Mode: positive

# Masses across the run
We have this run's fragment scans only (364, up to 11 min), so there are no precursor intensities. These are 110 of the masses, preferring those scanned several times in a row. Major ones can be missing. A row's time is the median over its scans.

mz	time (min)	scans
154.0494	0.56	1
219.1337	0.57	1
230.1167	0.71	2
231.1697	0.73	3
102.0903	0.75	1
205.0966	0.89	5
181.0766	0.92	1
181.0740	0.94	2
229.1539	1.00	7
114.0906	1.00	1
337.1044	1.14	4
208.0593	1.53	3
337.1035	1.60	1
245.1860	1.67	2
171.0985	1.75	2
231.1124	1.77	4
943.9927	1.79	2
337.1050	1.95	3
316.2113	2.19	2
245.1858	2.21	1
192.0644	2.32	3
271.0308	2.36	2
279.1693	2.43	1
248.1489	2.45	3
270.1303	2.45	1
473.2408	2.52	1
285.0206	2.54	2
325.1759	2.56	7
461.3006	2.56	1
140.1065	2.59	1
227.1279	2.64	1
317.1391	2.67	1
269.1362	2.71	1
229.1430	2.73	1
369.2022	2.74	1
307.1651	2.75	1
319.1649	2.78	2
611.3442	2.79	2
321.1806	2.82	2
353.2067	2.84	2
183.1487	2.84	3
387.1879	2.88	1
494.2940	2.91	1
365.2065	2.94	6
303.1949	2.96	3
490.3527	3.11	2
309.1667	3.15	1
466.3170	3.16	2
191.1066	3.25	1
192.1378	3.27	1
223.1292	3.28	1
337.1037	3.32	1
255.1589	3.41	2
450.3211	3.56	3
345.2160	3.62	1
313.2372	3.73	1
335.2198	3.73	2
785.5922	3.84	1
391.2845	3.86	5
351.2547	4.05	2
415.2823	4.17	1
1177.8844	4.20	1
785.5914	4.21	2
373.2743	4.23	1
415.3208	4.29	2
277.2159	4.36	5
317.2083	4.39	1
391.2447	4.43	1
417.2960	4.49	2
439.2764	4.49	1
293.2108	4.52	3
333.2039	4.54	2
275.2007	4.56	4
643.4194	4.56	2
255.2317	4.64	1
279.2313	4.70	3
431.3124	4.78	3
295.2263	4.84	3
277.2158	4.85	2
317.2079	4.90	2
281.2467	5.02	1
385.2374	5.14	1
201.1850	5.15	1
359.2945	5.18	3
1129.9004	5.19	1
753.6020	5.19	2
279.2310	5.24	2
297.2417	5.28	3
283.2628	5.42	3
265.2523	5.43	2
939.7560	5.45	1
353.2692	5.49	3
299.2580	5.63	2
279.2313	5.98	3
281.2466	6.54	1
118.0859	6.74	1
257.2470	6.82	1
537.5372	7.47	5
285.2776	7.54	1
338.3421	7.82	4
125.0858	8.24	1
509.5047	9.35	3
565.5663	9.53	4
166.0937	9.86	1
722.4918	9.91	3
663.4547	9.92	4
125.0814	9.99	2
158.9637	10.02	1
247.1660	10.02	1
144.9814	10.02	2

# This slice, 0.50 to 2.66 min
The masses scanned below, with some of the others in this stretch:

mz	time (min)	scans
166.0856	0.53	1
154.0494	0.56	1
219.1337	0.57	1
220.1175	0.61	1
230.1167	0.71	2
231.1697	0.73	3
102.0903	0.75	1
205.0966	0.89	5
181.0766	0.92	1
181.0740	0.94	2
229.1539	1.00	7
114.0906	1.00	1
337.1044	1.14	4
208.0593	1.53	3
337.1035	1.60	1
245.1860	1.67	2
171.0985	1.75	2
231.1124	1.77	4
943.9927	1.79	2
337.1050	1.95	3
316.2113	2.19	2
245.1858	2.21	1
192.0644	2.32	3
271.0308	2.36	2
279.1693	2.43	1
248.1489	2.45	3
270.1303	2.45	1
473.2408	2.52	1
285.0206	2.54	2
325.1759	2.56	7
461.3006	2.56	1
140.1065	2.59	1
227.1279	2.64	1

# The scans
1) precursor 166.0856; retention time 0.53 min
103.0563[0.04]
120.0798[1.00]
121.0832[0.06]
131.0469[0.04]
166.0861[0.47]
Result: Phenylalanine, C9H11NO2, [M+H]+, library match (level 2). SMILES NC(Cc1ccccc1)C(=O)O.
Peak formulas, by exact mass:
166.0861: precursor
120.0798: C8H10N+ (loss of CH2O2)

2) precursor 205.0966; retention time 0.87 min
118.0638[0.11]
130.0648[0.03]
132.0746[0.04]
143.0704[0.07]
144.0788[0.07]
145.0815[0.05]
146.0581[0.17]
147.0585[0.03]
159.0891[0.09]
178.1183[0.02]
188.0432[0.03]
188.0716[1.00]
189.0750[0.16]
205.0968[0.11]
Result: Ion formula C11H13N2O2+; adduct and structure open. This scan alone may not settle the call.

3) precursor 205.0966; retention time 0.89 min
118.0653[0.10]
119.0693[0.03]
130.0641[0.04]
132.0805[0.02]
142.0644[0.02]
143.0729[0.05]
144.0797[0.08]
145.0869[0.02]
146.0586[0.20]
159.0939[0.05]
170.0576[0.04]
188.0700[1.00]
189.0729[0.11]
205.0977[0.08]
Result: [M+H]+, C11H12N2O2, NC(Cc1c[nH]c2ccccc12)C(=O)O, Tryptophan [level 2] Ambiguous: O=C(O)CNCc1c[nH]c2ccccc12 fits too.
Peak formulas, by exact mass:
205.0977: precursor
188.0700: C11H10NO2+ (loss of NH3)
146.0586: C9H8NO+ (loss of C2H5NO)
144.0797: C10H10N+ (loss of CH3NO2)
142.0644: C10H8N+ (loss of CH5NO2)
132.0805: C9H10N+ (loss of C2H3NO2)
130.0641: C9H8N+ (loss of C2H5NO2)
118.0653: C8H8N+ (loss of C3H5NO2)

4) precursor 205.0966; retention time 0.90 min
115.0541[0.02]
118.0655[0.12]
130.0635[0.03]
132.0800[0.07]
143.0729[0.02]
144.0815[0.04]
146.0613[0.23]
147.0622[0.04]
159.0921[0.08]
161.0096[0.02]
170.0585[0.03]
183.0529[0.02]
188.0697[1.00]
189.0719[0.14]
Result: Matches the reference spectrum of Tryptophan. Formula C11H12N2O2, ion [M+H]+, structure NC(Cc1c[nH]c2ccccc12)C(=O)O. The spectrum does not separate it from O=C(O)CNCc1c[nH]c2ccccc12.
Peak formulas, by exact mass:
188.0697: C11H10NO2+ (loss of NH3)
170.0585: C11H8NO+ (loss of H2O + NH3)
159.0921: C10H11N2+ (loss of CH2O2)
144.0815: C10H10N+ (loss of CH3NO2)
132.0800: C9H10N+ (loss of C2H3NO2)
118.0655: C8H8N+ (loss of C3H5NO2)
115.0541: C9H7+ (loss of C2H6N2O2)

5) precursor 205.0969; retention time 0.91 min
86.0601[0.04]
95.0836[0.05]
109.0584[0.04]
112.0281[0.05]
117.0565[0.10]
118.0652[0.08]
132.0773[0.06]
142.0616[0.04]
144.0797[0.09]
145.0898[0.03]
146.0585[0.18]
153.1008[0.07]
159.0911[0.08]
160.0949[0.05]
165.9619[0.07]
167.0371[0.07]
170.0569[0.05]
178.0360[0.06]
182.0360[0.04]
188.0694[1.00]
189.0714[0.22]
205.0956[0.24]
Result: Tryptophan, NC(Cc1c[nH]c2ccccc12)C(=O)O; C11H12N2O2, [M+H]+. No standard was run.
Peak formulas, by exact mass:
205.0956: precursor
188.0694: C11H10NO2+ (loss of NH3)
159.0911: C10H11N2+ tryptophan immonium
144.0797: C10H10N+ (loss of CH3NO2)
118.0652: C8H8N+ from *c1c[nH]c2ccccc12
86.0601: C4H8NO+
Chance of each structure for C11H12N2O2 [M+H]+:
Tryptophan, NC(Cc1c[nH]c2ccccc12)C(=O)O, p=0.90
not listed, p=0.10

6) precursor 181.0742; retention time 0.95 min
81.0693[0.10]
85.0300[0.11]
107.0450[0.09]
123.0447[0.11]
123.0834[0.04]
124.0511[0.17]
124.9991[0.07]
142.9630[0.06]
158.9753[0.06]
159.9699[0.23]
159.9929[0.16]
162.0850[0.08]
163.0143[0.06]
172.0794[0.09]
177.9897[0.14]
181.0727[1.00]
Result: Low-mass fragments fit 123.0447 C7H7O2+. No confident formula. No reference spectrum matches.

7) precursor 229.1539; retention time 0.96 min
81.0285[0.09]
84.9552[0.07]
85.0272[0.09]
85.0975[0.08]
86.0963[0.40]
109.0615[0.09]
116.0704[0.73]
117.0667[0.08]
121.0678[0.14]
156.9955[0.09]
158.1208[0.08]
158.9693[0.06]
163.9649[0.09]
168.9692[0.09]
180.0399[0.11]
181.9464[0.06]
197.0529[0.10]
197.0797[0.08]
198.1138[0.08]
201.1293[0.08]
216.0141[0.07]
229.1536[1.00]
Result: Likely formula C11H20N2O3 ([M+H]+, ion C11H21N2O3+). Class: Carboxylic acids and derivatives. This scan alone may not settle the call.
Peak formulas, by exact mass:
229.1536: precursor
116.0704: C5H10NO2+
109.0615: C2H9N2O3+
86.0963: C5H12N+
85.0272: C4H5O2+
Chance of each structure for C11H20N2O3 [M+H]+:
H-Ile-Pro-OH, CCC(C)C(N)C(=O)N1CCCC1C(=O)O, p=0.16
Leucylproline, CC(C)CC(N)C(=O)N1CCCC1C(=O)O, p=0.12
not listed, p=0.72

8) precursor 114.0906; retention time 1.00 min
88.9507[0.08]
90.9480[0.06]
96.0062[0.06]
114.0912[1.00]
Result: Ion formula C6H12NO+; adduct and structure open. This scan alone may not settle the call.

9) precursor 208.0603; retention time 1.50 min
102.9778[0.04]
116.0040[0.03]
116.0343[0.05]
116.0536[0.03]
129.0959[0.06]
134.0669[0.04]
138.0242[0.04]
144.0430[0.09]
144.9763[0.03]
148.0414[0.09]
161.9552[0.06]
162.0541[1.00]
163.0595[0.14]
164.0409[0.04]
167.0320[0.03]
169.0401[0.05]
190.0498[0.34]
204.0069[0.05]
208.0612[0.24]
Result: Likely formula C10H9NO4 ([M+H]+, ion C10H10NO4+). This scan alone may not settle the call.
Peak formulas, by exact mass:
208.0612: precursor
190.0498: C10H8NO3+ (loss of H2O)
162.0541: C9H8NO2+ (loss of CH2O2)
144.0430: C9H6NO+ (loss of CH2O2 + H2O)
116.0343: C4H6NO3+ (loss of C6H4O)

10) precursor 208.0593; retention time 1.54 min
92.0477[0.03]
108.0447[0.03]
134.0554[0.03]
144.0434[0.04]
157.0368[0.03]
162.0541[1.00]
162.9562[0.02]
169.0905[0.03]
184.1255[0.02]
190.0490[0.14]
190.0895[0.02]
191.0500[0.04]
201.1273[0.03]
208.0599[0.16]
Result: Likely formula C10H9NO4 ([M+H]+, ion C10H10NO4+).
Peak formulas, by exact mass:
208.0599: precursor
190.0490: C10H8NO3+ (loss of H2O)
162.0541: C9H8NO2+ (loss of CH2O2)
144.0434: C9H6NO+ (loss of CH2O2 + H2O)
Chance of each structure for C10H9NO4 [M+H]+:
2-(6-hydroxy-2-oxo-1,3-dihydroindol-3-yl)acetic acid, O=C(O)CC1C(=O)Nc2cc(O)ccc21, p=0.08
2-(7-hydroxy-2-oxo-1,3-dihydroindol-3-yl)acetic acid, O=C(O)CC1C(=O)Nc2c(O)cccc21, p=0.07
2-(5-hydroxy-2-oxo-1,3-dihydroindol-3-yl)acetic acid, O=C(O)CC1C(=O)Nc2ccc(O)cc21 (in silico), p=0.05
not listed, p=0.80

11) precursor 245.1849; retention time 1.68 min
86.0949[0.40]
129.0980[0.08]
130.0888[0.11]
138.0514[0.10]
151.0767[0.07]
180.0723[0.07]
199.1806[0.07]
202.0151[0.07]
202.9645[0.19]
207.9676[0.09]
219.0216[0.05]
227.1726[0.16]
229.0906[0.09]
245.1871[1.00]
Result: Likely formula C12H24N2O3 ([M+H]+, ion C12H25N2O3+).

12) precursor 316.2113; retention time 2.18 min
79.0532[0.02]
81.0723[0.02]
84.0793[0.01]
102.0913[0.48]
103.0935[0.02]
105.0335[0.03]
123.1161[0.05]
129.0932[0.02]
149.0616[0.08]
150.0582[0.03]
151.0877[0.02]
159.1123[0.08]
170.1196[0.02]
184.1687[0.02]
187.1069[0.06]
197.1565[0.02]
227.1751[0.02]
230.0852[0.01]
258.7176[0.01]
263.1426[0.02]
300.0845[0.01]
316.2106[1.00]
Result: Likely formula C16H29NO5 ([M+H]+, ion C16H30NO5+). This scan alone may not settle the call.
Peak formulas, by exact mass:
316.2106: precursor
184.1687: C11H22NO+
123.1161: C9H15+
105.0335: C7H5O+
102.0913: C5H12NO+
79.0532: C6H7+
Chance of each structure for C16H29NO5 [M+H]+:
COC(=O)CCC(=O)OCCN1C(C)(C)CC(O)CC1(C)C, p=0.09
CC1(C)CC(OC(=O)CCCC(=O)O)CC(C)(C)N1CCO (in silico), p=0.03
not listed, p=0.88

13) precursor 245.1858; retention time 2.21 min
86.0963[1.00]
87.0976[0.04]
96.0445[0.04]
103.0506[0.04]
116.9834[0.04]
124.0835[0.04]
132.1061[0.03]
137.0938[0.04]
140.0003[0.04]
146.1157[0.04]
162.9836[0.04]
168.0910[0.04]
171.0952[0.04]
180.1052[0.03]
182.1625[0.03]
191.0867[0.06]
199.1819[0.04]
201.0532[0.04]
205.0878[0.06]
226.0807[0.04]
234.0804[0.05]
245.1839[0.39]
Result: Likely formula C12H24N2O3 ([M+H]+, ion C12H25N2O3+).
Peak formulas, by exact mass:
245.1839: precursor
103.0506: C3H7N2O2+
96.0445: C5H6NO+
86.0963: C5H12N+
Chance of each structure for C12H24N2O3 [M+H]+:
Leucylleucine, CC(C)CC(N)C(=O)NC(CC(C)C)C(=O)O, p=0.23
H-Leu-Ile-OH, CCC(C)C(NC(=O)C(N)CC(C)C)C(=O)O, p=0.19
H-Ile-Leu-OH, CCC(C)C(N)C(=O)NC(CC(C)C)C(=O)O, p=0.07
Isoleucylisoleucine, CCC(C)C(N)C(=O)NC(C(=O)O)C(C)CC, p=0.04
not listed, p=0.47

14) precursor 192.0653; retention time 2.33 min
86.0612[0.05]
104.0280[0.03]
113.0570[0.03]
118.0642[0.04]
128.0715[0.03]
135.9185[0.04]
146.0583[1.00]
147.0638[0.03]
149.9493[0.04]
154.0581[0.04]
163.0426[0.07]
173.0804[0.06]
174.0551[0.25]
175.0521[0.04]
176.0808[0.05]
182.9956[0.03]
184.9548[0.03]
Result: Ion formula C10H10NO3+; adduct and structure open. This scan alone may not settle the call.

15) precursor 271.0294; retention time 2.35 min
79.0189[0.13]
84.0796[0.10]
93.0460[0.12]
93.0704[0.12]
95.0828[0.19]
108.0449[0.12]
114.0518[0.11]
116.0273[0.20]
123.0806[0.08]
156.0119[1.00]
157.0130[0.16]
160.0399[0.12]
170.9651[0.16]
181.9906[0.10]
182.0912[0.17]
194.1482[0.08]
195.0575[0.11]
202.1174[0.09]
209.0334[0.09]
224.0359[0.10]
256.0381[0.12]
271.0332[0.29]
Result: Low-mass fragments fit 93.0704 C7H9+. No confident formula. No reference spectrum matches.

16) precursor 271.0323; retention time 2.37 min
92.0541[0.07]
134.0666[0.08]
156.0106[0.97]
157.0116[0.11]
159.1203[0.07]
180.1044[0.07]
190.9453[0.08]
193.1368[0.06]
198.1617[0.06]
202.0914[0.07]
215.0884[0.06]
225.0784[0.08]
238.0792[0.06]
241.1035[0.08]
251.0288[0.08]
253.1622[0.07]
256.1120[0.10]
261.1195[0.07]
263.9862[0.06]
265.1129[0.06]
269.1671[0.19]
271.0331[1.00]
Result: [M+H]+ of C9H10N4O2S2; best candidate, uncertain: sulfamethizole, Cc1nnc(NS(=O)(=O)c2ccc(N)cc2)s1.
Peak formulas, by exact mass:
271.0331: precursor
156.0106: C6H6NO2S+
Chance of each structure for C9H10N4O2S2 [M+H]+:
sulfamethizole, Cc1nnc(NS(=O)(=O)c2ccc(N)cc2)s1, p=0.58
not listed, p=0.42

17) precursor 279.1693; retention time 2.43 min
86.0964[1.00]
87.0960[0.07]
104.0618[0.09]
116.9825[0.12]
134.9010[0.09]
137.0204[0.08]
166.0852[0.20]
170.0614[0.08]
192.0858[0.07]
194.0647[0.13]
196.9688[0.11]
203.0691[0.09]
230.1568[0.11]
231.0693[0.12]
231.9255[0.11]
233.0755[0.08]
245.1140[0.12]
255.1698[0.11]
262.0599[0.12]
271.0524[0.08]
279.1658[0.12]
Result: Likely formula C15H22N2O3 ([M+H]+, ion C15H23N2O3+).
Peak formulas, by exact mass:
166.0852: C9H12NO2+
86.0964: C5H12N+
Chance of each structure for C15H22N2O3 [M+H]+:
H-Leu-Phe-OH, CC(C)CC(N)C(=O)NC(Cc1ccccc1)C(=O)O, p=0.07
H-Ile-Phe, CCC(C)C(N)C(=O)NC(Cc1ccccc1)C(=O)O, p=0.04
not listed, p=0.89

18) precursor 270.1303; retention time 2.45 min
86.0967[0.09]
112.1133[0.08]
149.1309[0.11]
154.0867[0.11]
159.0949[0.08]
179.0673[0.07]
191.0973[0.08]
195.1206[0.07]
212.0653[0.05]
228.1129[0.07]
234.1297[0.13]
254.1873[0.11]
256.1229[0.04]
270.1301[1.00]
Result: Ion formula C11H21NNaO5+; adduct and structure open. Another ion of the same compound would help confirm this.

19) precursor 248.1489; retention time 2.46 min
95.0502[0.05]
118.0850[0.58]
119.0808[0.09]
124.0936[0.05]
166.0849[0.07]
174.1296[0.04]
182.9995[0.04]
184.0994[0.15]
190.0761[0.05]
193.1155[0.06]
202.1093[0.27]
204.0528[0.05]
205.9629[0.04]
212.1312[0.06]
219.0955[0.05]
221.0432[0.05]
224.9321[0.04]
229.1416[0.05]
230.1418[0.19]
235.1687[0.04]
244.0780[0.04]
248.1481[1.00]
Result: Tentative composition C11H22NO5+.

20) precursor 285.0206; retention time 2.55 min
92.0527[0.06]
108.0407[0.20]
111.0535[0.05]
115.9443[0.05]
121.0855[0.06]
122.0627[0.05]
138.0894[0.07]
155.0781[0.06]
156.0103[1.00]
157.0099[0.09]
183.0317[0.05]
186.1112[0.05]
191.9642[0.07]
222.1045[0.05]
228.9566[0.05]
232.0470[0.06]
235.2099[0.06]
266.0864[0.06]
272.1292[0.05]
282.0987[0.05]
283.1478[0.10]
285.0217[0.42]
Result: [M+H]+ of C10H9ClN4O2S; best candidate, uncertain: Sulfachloropyridazine, Nc1ccc(S(=O)(=O)Nc2ccc(Cl)nn2)cc1.
Peak formulas, by exact mass:
285.0217: precursor
156.0103: C6H6NO2S+
Chance of each structure for C10H9ClN4O2S [M+H]+:
Sulfachloropyridazine, Nc1ccc(S(=O)(=O)Nc2ccc(Cl)nn2)cc1, p=0.58
Sulfaclozine, Nc1ccc(S(=O)(=O)Nc2cncc(Cl)n2)cc1, p=0.35
sulfachlorpyrazine, Nc1ccc(S(=O)(=O)Nc2cnc(Cl)cn2)cc1, p=0.03
not listed, p=0.04

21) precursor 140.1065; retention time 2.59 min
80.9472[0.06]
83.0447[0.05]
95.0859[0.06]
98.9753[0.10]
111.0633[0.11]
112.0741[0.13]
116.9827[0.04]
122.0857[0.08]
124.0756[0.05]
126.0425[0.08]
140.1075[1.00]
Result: Likely formula C8H13NO ([M+H]+, ion C8H14NO+).

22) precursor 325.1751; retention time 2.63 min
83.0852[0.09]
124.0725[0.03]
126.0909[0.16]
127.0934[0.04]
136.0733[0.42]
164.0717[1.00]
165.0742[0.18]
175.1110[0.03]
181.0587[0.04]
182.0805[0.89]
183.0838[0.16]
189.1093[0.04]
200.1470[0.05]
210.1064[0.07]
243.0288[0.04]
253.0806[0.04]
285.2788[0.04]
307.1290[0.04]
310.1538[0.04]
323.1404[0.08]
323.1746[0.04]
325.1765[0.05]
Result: Likely formula C16H24N2O5 ([M+H]+, ion C16H25N2O5+). This scan alone may not settle the call.
Peak formulas, by exact mass:
182.0805: C9H12NO3+
126.0909: C7H12NO+
83.0852: C6H11+

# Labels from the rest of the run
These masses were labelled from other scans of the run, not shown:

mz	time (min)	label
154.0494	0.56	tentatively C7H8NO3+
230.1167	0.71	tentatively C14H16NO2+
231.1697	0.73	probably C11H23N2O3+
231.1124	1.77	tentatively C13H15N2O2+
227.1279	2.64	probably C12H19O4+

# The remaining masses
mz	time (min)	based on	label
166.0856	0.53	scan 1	putatively Phenylalanine, C9H11NO2 [M+H]+
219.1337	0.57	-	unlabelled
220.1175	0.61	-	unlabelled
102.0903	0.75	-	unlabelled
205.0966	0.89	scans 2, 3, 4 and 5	putatively Tryptophan or an isomer, C11H12N2O2 [M+H]+
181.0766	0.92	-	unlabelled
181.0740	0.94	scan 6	unlabelled
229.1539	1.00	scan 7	probably C11H20N2O3 [M+H]+
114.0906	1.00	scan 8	probably C6H12NO+
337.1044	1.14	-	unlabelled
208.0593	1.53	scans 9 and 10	probably C10H9NO4 [M+H]+
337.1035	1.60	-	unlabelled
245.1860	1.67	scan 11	probably C12H24N2O3 [M+H]+
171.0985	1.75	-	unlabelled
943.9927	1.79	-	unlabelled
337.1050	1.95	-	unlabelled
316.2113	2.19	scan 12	probably C16H29NO5 [M+H]+
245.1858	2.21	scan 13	probably C12H24N2O3 [M+H]+
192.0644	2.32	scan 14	probably C10H10NO3+
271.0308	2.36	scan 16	tentatively sulfamethizole, C9H10N4O2S2 [M+H]+, often an added standard
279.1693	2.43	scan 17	probably C15H22N2O3 [M+H]+
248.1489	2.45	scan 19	tentatively C11H22NO5+
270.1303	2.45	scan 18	probably C11H21NNaO5+
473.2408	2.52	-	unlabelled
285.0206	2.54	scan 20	tentatively Sulfachloropyridazine, C10H9ClN4O2S [M+H]+, often an added standard
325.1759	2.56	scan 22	probably C16H24N2O5 [M+H]+
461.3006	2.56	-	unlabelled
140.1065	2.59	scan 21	probably C8H13NO [M+H]+